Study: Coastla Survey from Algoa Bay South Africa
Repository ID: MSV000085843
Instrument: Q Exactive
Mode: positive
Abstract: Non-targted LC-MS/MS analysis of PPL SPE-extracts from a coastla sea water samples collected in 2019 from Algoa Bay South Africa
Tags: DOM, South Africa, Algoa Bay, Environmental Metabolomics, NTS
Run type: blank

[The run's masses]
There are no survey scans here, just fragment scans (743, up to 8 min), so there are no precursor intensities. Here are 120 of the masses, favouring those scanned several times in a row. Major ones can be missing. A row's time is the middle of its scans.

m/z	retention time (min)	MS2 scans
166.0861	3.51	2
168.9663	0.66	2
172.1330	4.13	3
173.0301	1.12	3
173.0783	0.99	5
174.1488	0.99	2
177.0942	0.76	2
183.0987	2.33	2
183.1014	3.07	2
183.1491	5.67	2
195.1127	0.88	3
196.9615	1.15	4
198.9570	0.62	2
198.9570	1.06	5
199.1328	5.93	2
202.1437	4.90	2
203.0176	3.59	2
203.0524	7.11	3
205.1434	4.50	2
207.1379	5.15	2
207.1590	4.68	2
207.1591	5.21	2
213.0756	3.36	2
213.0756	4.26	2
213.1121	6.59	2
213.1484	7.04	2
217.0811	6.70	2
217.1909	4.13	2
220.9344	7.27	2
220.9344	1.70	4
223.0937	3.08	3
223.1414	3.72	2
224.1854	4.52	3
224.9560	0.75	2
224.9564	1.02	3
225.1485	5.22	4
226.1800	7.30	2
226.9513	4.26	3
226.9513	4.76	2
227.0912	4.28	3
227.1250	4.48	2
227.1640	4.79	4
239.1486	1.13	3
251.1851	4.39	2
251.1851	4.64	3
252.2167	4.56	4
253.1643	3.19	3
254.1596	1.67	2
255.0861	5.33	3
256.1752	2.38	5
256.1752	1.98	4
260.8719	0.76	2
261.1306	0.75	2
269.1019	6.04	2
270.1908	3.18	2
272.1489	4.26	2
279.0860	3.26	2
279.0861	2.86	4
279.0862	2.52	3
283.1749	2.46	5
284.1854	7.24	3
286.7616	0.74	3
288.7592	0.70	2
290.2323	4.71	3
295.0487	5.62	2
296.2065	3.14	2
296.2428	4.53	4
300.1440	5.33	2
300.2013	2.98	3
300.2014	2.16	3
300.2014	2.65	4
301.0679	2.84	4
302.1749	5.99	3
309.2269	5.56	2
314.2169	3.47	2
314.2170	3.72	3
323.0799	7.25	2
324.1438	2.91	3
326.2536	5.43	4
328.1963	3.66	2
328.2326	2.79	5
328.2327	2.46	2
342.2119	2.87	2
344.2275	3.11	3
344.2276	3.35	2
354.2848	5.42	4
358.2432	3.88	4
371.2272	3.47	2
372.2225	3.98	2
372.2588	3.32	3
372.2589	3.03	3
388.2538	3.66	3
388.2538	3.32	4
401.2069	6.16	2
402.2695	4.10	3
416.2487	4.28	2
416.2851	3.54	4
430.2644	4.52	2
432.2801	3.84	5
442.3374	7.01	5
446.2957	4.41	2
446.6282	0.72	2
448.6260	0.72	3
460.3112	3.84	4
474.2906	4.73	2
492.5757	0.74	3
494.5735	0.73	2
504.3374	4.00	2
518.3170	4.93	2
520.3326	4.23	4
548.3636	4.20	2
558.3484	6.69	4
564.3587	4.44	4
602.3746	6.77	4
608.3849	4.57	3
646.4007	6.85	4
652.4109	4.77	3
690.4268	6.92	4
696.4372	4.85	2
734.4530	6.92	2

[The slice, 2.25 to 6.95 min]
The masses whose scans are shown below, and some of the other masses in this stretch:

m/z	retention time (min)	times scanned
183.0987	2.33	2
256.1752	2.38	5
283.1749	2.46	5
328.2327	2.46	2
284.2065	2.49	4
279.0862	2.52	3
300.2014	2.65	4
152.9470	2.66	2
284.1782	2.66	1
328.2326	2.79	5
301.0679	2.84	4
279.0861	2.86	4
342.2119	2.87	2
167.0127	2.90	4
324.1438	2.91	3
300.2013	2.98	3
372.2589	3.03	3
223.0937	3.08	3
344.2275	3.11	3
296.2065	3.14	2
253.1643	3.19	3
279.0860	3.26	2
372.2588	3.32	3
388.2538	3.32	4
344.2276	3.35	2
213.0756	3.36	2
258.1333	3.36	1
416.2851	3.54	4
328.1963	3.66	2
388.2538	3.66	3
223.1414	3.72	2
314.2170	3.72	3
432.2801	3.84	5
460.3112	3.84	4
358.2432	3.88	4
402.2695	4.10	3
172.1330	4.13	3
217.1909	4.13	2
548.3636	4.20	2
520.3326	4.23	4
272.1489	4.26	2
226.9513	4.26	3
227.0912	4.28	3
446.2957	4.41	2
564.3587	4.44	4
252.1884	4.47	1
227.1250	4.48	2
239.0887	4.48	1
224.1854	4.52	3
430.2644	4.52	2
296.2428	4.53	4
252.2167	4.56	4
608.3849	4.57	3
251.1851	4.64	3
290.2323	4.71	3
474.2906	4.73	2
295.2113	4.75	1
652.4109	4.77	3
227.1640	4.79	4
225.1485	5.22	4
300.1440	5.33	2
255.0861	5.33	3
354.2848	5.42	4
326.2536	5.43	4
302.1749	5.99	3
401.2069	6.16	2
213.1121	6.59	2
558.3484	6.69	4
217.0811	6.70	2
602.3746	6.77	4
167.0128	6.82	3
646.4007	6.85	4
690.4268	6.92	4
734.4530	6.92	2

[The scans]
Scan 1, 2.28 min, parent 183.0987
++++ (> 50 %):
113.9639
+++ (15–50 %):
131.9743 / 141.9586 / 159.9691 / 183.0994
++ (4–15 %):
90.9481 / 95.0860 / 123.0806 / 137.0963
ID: Tentative composition C6H11N6O+. This spectrum alone may not be enough to confirm it. Much of the strong signal is not assigned to this ion.

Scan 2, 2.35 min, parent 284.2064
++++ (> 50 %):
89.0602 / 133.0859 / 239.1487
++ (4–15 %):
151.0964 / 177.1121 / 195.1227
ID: Peaks explained: 239.1487 C10H23O6+, 151.0964 C6H15O4+, 133.0859 C6H13O3+, 89.0602 C4H9O2+. Tentatively 3,6,9,12,15-Pentaoxaheptadecan-1-ol, CCOCCOCCOCCOCCOCCO (C12H26O6, [M+NH4]+). Class: Organooxygen compounds.
Structure candidates for C12H26O6 [M+NH4]+, most likely first:
- 3,6,9,12,15-Pentaoxaheptadecan-1-ol, CCOCCOCCOCCOCCOCCO: 0.55
- not listed: 0.45

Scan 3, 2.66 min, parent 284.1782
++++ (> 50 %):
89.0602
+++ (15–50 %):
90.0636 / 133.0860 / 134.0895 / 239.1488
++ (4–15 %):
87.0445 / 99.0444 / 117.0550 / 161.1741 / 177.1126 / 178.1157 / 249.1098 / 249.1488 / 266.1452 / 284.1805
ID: [M+H]+ of C12H26O7, probably Hexaethylene glycol, OCCOCCOCCOCCOCCOCCO. Class: Organooxygen compounds. What was isolated is the M+1 isotope of that ion.

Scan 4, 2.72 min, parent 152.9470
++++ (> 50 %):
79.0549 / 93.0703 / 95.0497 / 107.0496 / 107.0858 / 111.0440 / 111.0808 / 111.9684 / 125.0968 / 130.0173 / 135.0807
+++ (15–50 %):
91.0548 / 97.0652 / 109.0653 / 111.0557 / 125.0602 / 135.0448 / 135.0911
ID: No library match. Formula: undetermined.

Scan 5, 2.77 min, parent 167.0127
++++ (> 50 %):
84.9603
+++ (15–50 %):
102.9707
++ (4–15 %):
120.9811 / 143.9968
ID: Reads as inorganic or metal-containing ion.

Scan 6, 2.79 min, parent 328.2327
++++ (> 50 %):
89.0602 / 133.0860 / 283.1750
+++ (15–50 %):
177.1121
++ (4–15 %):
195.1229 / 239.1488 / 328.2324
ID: Tentatively CCOCCOCCOCCOCCOCCOCCO (C14H30O7, [M+NH4]+).
Structure candidates for C14H30O7 [M+NH4]+, most likely first:
- CCOCCOCCOCCOCCOCCOCCO: 0.63
- not listed: 0.37

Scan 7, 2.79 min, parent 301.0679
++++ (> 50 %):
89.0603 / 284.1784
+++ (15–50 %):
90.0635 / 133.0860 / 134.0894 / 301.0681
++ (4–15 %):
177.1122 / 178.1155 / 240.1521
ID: Composition C14H14NaO6+; not identified further. This ion alone may not settle the call.

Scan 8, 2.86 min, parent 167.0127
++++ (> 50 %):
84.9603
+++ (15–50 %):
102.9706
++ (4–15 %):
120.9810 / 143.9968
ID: Reads as inorganic or metal-containing ion.

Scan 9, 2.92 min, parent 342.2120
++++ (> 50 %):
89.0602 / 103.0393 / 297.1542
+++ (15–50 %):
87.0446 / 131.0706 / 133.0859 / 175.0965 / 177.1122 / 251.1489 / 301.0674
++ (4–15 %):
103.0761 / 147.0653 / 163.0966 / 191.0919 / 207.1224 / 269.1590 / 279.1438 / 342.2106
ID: [M+NH4]+ of C14H28O8; a weak lead is CCOC(=O)COCCOCCOCCOCCOCCO or something close to it.
Structure candidates for C14H28O8 [M+NH4]+, most likely first:
- CCOC(=O)COCCOCCOCCOCCOCCO: 0.42
- not listed: 0.58

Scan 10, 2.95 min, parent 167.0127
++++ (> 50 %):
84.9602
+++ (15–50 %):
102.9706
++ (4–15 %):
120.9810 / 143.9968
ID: Reads as inorganic or metal-containing ion.

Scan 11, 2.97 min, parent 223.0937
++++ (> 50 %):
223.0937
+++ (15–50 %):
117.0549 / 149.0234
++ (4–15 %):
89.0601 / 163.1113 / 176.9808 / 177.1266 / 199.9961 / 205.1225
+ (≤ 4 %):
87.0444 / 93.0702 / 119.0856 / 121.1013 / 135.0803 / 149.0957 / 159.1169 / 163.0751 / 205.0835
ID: Tentative composition C10H16NaO4+. This scan alone may not settle the call.

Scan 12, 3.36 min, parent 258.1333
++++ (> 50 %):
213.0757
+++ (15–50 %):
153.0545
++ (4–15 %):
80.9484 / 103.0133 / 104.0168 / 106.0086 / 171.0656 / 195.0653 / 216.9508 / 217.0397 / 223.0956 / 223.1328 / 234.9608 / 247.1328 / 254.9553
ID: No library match. Tentative formulas, best first: C12H20NO5+ 0.39. Mass differences fit C2H7N to 213.0757. By mass alone: 171.0656 C8H11O4+, 153.0545 C8H9O3+.

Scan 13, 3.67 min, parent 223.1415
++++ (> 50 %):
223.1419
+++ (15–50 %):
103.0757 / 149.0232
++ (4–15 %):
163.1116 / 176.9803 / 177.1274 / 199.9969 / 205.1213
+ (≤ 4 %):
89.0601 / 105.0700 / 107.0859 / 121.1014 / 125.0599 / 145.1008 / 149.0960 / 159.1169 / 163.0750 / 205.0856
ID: Composition C10H20N2NaO2+; not identified further. This ion alone may not settle the call.

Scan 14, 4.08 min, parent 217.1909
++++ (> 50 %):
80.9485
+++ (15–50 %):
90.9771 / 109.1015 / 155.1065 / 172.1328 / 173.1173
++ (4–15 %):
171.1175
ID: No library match. Formula: undetermined. Mass differences fit C2H7N to 172.1328.

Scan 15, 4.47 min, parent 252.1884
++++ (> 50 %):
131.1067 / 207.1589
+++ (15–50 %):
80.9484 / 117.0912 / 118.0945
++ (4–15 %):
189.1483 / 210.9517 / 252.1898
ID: Likely formula C12H26O5 ([M+H]+, ion C12H27O5+). What was isolated is the M+1 isotope of that ion.

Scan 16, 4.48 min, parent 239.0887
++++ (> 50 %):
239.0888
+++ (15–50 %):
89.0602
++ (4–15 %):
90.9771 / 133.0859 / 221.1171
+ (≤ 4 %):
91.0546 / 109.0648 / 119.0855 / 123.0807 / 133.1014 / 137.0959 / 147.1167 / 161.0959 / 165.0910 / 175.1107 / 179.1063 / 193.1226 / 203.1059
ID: Tentative composition C10H16NaO5+. This spectrum alone may not be enough to confirm it.

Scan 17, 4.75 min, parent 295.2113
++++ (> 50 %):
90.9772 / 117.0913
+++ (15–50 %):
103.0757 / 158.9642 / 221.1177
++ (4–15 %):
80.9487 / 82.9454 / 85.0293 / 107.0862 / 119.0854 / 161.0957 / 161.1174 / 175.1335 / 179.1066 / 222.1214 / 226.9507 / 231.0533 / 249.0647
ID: Likely formula C14H30O6 ([M+H]+, ion C14H31O6+).

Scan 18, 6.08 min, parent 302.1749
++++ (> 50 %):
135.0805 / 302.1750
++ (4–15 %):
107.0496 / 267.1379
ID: Assigned ions: 267.1379 C18H19O2+, 135.0805 C9H11O+, 107.0496 C7H7O+. Composition C18H24NO3+; not identified further.

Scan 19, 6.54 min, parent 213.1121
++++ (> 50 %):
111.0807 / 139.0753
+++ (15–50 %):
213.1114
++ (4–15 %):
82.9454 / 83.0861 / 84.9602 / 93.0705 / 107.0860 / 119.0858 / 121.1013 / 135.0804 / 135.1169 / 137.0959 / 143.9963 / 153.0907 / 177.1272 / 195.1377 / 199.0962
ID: Composition C11H17O4+; not identified further.

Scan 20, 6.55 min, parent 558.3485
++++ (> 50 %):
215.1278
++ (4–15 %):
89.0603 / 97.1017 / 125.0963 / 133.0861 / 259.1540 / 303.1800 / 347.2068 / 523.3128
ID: Assigned product ions: 303.1800 C15H27O6+, 259.1540 C13H23O5+, 215.1278 C11H19O4+, 89.0603 C4H9O2+. Likely formula C25H48O12 ([M+NH4]+, ion C25H52NO12+).
Structure candidates for C25H48O12 [M+NH4]+, most likely first:
- O=C(O)CCCCCCCC(=O)OCCOCCOCCOCCOCCOCCOCCOCCO (in silico): 0.13
- O=C(CCCCCCCC(=O)OCCOCCOCCOCCO)OCCOCCOCCOCCO (in silico): 0.09
- not listed: 0.78

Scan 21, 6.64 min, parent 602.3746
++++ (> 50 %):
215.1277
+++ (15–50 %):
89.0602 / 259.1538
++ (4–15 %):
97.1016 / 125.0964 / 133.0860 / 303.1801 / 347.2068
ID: Fragment formulas: 259.1538 C13H23O5+, 215.1277 C11H19O4+, 89.0602 C4H9O2+. Likely formula C27H52O13 ([M+NH4]+, ion C27H56NO13+).
Structure candidates for C27H52O13 [M+NH4]+, most likely first:
- O=C(O)CCCCCCCC(=O)OCCOCCOCCOCCOCCOCCOCCOCCOCCO (in silico): 0.15
- O=C(CCCCCCCC(=O)OCCOCCOCCOCCOCCO)OCCOCCOCCOCCO (in silico): 0.07
- not listed: 0.78

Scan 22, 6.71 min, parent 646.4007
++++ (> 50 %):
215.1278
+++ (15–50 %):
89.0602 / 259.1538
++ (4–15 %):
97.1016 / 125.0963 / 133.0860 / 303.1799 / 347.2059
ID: Likely formula C29H56O14 ([M+NH4]+, ion C29H60NO14+).
Structure candidates for C29H56O14 [M+NH4]+, most likely first:
- O=C(O)CCCCCCCC(=O)OCCOCCOCCOCCOCCOCCOCCOCCOCCOCCO (in silico): 0.16
- not listed: 0.84

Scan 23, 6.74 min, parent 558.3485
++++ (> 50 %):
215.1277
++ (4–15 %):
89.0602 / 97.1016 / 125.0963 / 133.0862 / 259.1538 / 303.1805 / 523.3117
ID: Peaks explained: 303.1805 C15H27O6+, 259.1538 C13H23O5+, 215.1277 C11H19O4+, 133.0862 C6H13O3+, 125.0963 C8H13O+, 89.0602 C4H9O2+. Likely formula C25H48O12 ([M+NH4]+, ion C25H52NO12+).
Structure candidates for C25H48O12 [M+NH4]+, most likely first:
- O=C(O)CCCCCCCC(=O)OCCOCCOCCOCCOCCOCCOCCOCCO (in silico): 0.13
- O=C(CCCCCCCC(=O)OCCOCCOCCOCCO)OCCOCCOCCOCCO (in silico): 0.09
- not listed: 0.78

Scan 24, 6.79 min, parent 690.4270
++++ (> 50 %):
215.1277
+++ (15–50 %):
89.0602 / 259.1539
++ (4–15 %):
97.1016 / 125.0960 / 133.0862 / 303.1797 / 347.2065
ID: Likely formula C31H60O15 ([M+NH4]+, ion C31H64NO15+).
Structure candidates for C31H60O15 [M+NH4]+, most likely first:
- O=C(O)CCCCCCCC(=O)OCCOCCOCCOCCOCCOCCOCCOCCOCCOCCOCCO (in silico): 0.20
- not listed: 0.80

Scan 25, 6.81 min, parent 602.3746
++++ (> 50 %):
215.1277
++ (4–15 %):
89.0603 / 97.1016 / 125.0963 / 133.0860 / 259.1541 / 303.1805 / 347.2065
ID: Peaks explained: 303.1805 C15H27O6+, 259.1541 C13H23O5+, 215.1277 C11H19O4+, 133.0860 C6H13O3+, 125.0963 C8H13O+, 89.0603 C4H9O2+. Likely formula C27H52O13 ([M+NH4]+, ion C27H56NO13+).
Structure candidates for C27H52O13 [M+NH4]+, most likely first:
- O=C(O)CCCCCCCC(=O)OCCOCCOCCOCCOCCOCCOCCOCCOCCO (in silico): 0.15
- O=C(CCCCCCCC(=O)OCCOCCOCCOCCOCCO)OCCOCCOCCOCCO (in silico): 0.07
- not listed: 0.78

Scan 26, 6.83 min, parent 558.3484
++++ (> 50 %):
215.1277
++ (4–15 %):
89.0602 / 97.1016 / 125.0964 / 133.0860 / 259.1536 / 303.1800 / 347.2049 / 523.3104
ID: Likely formula C25H48O12 ([M+NH4]+, ion C25H52NO12+).
Structure candidates for C25H48O12 [M+NH4]+, most likely first:
- O=C(O)CCCCCCCC(=O)OCCOCCOCCOCCOCCOCCOCCOCCO (in silico): 0.13
- O=C(CCCCCCCC(=O)OCCOCCOCCOCCO)OCCOCCOCCOCCO (in silico): 0.09
- not listed: 0.78

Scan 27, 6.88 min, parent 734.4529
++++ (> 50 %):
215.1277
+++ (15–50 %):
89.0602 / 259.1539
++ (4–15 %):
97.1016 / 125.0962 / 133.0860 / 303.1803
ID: Likely formula C33H64O16 ([M+NH4]+, ion C33H68NO16+).

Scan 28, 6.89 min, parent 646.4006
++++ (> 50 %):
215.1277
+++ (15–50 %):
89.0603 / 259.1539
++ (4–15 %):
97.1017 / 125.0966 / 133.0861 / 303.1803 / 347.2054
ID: Peaks explained: 259.1539 C13H23O5+, 215.1277 C11H19O4+, 133.0861 C6H13O3+, 89.0603 C4H9O2+. Likely formula C29H56O14 ([M+NH4]+, ion C29H60NO14+).
Structure candidates for C29H56O14 [M+NH4]+, most likely first:
- O=C(O)CCCCCCCC(=O)OCCOCCOCCOCCOCCOCCOCCOCCOCCOCCO (in silico): 0.16
- not listed: 0.84

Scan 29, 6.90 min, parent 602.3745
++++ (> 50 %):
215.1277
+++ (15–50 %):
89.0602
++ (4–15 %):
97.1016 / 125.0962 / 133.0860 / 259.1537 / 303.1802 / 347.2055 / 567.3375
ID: Likely formula C27H52O13 ([M+NH4]+, ion C27H56NO13+).
Structure candidates for C27H52O13 [M+NH4]+, most likely first:
- O=C(O)CCCCCCCC(=O)OCCOCCOCCOCCOCCOCCOCCOCCOCCO (in silico): 0.15
- O=C(CCCCCCCC(=O)OCCOCCOCCOCCOCCO)OCCOCCOCCOCCO (in silico): 0.07
- not listed: 0.78

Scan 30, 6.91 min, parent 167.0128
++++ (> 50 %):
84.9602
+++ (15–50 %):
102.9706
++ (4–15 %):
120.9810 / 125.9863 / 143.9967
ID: Reads as inorganic or metal-containing ion.

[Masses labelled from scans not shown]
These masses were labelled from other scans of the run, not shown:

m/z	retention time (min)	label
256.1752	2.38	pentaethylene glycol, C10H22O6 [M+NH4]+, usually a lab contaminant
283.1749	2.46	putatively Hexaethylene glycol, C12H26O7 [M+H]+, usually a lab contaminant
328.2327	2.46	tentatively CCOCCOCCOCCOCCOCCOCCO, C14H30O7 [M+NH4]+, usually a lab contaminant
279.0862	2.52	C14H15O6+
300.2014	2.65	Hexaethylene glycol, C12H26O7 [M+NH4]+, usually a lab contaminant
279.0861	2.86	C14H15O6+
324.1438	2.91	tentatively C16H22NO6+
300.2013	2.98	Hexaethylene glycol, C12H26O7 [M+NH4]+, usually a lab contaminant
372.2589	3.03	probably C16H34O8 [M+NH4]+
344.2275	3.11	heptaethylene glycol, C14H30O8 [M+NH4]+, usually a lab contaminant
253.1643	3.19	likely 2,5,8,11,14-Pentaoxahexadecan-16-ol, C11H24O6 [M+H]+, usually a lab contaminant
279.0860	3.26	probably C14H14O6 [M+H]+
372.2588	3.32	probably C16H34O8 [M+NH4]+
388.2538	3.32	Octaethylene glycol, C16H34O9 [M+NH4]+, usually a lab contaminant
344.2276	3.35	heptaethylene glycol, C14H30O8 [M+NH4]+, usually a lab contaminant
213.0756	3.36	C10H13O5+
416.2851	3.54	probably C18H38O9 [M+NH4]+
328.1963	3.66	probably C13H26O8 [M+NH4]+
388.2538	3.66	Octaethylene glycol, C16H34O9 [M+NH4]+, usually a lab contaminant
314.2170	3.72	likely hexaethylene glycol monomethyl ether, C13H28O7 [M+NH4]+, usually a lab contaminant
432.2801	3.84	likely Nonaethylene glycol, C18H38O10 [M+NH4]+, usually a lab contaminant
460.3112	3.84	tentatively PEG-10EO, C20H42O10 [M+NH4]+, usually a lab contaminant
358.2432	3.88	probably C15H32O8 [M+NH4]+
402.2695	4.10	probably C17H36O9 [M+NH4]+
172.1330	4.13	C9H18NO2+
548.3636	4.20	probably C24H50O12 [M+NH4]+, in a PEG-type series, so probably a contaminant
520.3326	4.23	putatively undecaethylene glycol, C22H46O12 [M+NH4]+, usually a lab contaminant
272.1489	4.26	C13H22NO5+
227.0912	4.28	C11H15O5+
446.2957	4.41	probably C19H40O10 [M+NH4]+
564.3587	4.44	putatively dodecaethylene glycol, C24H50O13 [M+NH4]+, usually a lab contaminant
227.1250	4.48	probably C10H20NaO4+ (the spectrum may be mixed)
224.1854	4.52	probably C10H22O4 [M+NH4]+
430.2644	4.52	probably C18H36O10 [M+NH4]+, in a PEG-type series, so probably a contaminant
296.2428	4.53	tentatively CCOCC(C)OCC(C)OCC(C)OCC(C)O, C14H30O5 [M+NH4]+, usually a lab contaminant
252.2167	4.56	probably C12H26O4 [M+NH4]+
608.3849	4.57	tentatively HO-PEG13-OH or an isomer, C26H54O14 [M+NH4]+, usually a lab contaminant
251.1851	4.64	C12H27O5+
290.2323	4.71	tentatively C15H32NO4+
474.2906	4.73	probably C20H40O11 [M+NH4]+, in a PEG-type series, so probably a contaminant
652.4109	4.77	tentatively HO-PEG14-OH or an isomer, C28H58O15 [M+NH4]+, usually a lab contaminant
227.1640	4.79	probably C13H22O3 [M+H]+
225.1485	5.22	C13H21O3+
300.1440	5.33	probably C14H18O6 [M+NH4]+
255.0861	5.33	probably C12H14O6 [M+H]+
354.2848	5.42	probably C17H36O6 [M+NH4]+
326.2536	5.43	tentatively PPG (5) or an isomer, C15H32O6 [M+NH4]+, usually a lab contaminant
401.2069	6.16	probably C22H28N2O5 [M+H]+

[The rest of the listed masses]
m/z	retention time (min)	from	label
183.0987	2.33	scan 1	tentatively C6H11N6O+ (the spectrum may be mixed)
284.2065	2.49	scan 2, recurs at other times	tentatively 3,6,9,12,15-Pentaoxaheptadecan-1-ol, C12H26O6 [M+NH4]+, usually a lab contaminant (perhaps background, or a peak's tail)
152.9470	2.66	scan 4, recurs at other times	unknown (perhaps background, or a peak's tail)
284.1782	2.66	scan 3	perhaps an isotope peak of C12H27O7+
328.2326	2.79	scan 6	tentatively CCOCCOCCOCCOCCOCCOCCO, C14H30O7 [M+NH4]+, usually a lab contaminant
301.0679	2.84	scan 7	probably C14H14NaO6+
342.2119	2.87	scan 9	tentatively CCOC(=O)COCCOCCOCCOCCOCCO or an isomer, C14H28O8 [M+NH4]+, usually a lab contaminant
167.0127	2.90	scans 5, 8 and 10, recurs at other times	probably an inorganic or metal-containing ion (perhaps background, or a peak's tail)
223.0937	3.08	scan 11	tentatively C10H16NaO4+
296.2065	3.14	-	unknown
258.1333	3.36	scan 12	unknown
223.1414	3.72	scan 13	probably C10H20N2NaO2+
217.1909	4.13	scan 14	unknown
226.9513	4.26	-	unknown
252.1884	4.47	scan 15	perhaps an isotope peak of C12H27O5+
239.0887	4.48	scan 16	tentatively C10H16NaO5+
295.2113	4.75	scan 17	probably C14H30O6 [M+H]+
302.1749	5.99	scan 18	C18H24NO3+
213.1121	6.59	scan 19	C11H17O4+
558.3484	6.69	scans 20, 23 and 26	probably C25H48O12 [M+NH4]+, in a PEG-type series, so probably a contaminant
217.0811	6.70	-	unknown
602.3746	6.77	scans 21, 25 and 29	probably C27H52O13 [M+NH4]+, in a PEG-type series, so probably a contaminant
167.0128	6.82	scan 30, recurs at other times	probably an inorganic or metal-containing ion (perhaps background, or a peak's tail)
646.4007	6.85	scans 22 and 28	probably C29H56O14 [M+NH4]+, in a PEG-type series, so probably a contaminant
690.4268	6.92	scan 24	probably C31H60O15 [M+NH4]+, in a PEG-type series, so probably a contaminant
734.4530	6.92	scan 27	probably C33H64O16 [M+NH4]+, in a PEG-type series, so probably a contaminant